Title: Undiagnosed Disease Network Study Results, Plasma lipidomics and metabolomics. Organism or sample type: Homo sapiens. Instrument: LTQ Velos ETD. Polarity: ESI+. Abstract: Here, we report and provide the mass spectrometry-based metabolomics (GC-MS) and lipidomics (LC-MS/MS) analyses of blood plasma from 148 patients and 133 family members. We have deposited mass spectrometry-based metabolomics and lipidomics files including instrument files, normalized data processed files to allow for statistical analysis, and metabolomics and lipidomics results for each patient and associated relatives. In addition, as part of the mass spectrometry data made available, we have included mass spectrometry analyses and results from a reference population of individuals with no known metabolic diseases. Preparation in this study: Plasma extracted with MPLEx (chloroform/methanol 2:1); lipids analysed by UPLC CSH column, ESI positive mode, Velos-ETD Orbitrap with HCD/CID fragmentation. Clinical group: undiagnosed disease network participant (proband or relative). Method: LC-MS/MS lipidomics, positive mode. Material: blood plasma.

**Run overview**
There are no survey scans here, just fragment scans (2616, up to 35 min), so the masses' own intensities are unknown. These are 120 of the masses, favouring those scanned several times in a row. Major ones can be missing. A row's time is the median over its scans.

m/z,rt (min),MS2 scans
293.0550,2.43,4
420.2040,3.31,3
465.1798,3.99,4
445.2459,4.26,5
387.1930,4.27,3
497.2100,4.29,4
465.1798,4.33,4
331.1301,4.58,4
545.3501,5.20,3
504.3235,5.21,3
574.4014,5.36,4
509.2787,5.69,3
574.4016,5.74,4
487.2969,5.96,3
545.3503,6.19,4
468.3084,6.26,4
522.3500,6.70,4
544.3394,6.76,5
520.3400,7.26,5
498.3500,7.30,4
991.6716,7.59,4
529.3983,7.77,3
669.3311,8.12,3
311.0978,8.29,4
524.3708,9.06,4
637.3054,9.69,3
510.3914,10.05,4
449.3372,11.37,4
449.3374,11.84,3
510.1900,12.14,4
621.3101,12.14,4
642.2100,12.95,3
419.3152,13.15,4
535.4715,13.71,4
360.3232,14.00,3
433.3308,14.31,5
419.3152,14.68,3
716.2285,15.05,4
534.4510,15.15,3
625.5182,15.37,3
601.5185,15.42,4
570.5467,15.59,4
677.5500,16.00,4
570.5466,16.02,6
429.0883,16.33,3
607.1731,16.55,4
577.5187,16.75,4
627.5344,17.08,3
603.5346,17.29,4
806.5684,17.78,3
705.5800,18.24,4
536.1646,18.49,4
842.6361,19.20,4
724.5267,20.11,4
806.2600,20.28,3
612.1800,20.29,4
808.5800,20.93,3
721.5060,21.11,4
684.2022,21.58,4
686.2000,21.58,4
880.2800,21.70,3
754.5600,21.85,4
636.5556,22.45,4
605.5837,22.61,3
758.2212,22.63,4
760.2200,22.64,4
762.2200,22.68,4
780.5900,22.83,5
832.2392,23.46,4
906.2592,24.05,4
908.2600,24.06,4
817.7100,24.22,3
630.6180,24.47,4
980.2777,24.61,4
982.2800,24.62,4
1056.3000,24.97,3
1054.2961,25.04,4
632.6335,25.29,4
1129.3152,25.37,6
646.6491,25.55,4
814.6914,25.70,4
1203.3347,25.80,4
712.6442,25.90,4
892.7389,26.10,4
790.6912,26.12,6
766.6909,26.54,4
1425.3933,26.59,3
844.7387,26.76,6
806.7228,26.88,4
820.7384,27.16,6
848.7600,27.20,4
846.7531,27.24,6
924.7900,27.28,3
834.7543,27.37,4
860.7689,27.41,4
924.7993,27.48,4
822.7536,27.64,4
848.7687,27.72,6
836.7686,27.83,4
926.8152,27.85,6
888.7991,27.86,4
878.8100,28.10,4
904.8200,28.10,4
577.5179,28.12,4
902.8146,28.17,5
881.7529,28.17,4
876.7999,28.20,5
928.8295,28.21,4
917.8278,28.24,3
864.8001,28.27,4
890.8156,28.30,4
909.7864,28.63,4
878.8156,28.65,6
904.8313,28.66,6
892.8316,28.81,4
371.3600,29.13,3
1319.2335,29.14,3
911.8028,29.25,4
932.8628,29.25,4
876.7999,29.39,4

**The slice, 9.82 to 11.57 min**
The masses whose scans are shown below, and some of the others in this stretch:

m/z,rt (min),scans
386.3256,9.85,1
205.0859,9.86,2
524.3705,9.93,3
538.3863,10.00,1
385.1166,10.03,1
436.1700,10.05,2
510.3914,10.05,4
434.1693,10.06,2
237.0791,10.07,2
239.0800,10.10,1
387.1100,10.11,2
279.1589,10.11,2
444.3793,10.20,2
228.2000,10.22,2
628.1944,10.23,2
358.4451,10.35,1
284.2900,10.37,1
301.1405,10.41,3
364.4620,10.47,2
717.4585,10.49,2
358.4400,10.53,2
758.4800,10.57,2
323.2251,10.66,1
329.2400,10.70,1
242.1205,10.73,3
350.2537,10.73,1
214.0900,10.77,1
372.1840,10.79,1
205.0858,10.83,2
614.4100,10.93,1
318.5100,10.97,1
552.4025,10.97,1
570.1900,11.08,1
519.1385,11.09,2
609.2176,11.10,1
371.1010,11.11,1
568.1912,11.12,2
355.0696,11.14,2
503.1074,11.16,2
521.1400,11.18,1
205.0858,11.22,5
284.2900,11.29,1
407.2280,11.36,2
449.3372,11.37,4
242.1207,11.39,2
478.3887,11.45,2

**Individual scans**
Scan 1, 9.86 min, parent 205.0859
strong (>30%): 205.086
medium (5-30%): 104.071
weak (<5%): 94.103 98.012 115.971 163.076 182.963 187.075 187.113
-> Best ion formula, uncertain: C12H13O3+. A better scan would help confirm this.

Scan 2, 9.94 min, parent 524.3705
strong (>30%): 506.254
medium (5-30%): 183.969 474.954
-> Ion formula C26H55NO7P+; adduct and structure open. Much of the strong signal is not assigned to this ion.

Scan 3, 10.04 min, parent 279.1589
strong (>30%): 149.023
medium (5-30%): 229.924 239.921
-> C16H23O4+; most likely C16H22O4 as [M+H]+. No structure assigned. Likely class: Benzene and substituted derivatives.
Peak assignments: m/z 149.023 C8H5O3+

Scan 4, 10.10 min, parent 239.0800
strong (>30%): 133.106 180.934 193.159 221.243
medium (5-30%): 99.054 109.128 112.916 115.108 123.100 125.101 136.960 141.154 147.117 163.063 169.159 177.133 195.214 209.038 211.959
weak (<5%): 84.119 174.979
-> No confident formula. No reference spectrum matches.

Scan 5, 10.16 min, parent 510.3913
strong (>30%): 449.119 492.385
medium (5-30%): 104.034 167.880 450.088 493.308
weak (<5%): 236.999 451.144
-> Best ion formula, uncertain: C26H57NO6P+. Much of the strong signal is not assigned to this ion.

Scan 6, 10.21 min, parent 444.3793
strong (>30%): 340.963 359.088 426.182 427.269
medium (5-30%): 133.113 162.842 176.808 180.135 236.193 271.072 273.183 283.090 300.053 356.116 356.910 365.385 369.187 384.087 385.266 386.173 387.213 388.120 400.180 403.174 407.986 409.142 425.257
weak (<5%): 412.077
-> Likely siloxane background ion. A better scan would help confirm this.

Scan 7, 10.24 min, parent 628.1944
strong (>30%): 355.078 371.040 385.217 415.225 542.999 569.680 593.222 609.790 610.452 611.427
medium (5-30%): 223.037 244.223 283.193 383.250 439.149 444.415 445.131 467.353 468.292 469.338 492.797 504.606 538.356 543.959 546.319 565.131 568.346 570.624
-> Likely siloxane background ion. A better scan would help confirm this.

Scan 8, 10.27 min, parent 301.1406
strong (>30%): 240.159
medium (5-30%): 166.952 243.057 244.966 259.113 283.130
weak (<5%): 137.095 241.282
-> Ion formula C16H22NaO4+; adduct and structure open. Another ion of the same compound would help confirm this.

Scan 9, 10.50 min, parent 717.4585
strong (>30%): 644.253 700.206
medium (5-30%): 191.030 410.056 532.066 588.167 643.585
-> Best ion formula, uncertain: C42H61N4O6+. A better scan would help confirm this. Much of the strong signal is not assigned to this ion.

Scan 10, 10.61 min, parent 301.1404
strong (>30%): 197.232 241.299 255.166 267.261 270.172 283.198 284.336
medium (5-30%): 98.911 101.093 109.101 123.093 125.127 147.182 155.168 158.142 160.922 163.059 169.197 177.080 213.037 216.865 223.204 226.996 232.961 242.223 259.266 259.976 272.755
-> Ion formula C16H22NaO4+; adduct and structure open. Another ion of the same compound would help confirm this.

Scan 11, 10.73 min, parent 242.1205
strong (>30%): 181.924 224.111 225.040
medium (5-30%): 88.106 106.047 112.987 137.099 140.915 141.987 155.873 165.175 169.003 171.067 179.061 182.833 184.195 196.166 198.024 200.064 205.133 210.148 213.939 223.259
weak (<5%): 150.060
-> Best ion formula, uncertain: C12H20NO2S+. A better scan would help confirm this. Much of the strong signal is not assigned to this ion.

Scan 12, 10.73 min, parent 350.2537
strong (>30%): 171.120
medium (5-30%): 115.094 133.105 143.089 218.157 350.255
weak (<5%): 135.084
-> Ranked ion formulas (unconfirmed): C18H40NOS2+ 0.12. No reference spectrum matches.

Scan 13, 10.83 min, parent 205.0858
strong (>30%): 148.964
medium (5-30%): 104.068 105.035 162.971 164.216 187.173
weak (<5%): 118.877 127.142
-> Best ion formula, uncertain: C12H13O3+. A better scan would help confirm this. Much of the strong signal is not assigned to this ion.

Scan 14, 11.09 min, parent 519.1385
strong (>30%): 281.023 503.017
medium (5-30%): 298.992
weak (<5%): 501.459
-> Likely siloxane background ion. A better scan would help confirm this.

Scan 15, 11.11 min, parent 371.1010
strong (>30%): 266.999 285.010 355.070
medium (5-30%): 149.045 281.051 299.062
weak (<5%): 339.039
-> Likely siloxane background ion. A better scan would help confirm this.

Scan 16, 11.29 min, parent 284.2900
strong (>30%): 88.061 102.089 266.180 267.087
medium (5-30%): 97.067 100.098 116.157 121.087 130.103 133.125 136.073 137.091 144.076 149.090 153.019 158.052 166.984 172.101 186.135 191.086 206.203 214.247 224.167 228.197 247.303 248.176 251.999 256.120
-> No confident formula. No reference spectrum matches.

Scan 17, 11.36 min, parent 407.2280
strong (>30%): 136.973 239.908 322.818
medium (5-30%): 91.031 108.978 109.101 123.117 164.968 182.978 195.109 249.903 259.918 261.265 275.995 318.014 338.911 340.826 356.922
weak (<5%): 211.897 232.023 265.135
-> C20H39O4S2+; most likely C20H38O4S2 as [M+H]+. No structure assigned.

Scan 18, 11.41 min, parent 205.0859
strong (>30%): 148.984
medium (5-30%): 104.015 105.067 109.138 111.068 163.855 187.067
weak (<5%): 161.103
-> Best ion formula, uncertain: C12H13O3+. A better scan would help confirm this. Much of the strong signal is not assigned to this ion.

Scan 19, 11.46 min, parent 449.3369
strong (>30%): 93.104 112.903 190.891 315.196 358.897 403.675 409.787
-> Ion formula C26H45N2O4+; adduct and structure open. A better scan would help confirm this.

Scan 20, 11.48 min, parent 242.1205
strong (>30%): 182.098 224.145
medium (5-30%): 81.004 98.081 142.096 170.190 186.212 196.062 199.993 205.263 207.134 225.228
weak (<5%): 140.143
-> Best ion formula, uncertain: C12H20NO2S+. A better scan would help confirm this. Much of the strong signal is not assigned to this ion.

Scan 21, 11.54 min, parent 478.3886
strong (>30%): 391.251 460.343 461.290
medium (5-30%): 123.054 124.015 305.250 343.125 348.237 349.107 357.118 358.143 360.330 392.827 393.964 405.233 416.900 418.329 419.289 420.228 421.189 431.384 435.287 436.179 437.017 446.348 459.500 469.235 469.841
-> Best ion formula, uncertain: C29H52NO4+. Much of the strong signal is not assigned to this ion.

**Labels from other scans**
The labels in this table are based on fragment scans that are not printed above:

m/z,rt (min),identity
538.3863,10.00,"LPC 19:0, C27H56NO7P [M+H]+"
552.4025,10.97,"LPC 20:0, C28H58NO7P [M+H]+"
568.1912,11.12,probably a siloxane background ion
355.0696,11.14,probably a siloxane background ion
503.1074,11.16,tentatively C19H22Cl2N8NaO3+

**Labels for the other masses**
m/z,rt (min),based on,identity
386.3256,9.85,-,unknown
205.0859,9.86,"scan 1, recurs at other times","tentatively C12H13O3+ (perhaps background, or a peak's tail)"
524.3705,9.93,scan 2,probably C26H55NO7P+ (the spectrum may be mixed)
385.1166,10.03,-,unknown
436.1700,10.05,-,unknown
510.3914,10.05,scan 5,tentatively C26H57NO6P+ (the spectrum may be mixed)
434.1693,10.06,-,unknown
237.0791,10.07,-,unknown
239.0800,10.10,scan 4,unknown
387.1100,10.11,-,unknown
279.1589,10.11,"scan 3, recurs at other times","probably C16H22O4 [M+H]+ (perhaps background, or a peak's tail)"
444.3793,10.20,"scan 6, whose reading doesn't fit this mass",unknown
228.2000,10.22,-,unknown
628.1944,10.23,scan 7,probably a siloxane background ion
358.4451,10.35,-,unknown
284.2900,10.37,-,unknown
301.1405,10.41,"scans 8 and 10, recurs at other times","probably C16H22NaO4+ (perhaps background, or a peak's tail)"
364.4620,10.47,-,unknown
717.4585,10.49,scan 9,tentatively C42H61N4O6+ (the spectrum may be mixed)
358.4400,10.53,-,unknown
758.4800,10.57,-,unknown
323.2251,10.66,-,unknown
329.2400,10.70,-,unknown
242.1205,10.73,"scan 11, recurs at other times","tentatively C12H20NO2S+ (the spectrum may be mixed) (perhaps background, or a peak's tail)"
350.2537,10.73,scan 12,unknown
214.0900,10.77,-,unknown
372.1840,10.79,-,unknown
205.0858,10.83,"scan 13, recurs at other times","tentatively C12H13O3+ (the spectrum may be mixed) (perhaps background, or a peak's tail)"
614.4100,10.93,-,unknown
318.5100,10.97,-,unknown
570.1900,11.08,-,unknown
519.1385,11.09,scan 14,probably a siloxane background ion
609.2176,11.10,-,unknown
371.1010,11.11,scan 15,probably a siloxane background ion
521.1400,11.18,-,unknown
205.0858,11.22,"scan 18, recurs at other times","tentatively C12H13O3+ (the spectrum may be mixed) (perhaps background, or a peak's tail)"
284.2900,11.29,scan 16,unknown
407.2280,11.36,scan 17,probably C20H38O4S2 [M+H]+
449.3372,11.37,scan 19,probably C26H45N2O4+
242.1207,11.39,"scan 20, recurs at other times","tentatively C12H20NO2S+ (the spectrum may be mixed) (perhaps background, or a peak's tail)"
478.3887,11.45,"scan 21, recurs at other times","tentatively C29H52NO4+ (the spectrum may be mixed) (perhaps background, or a peak's tail)"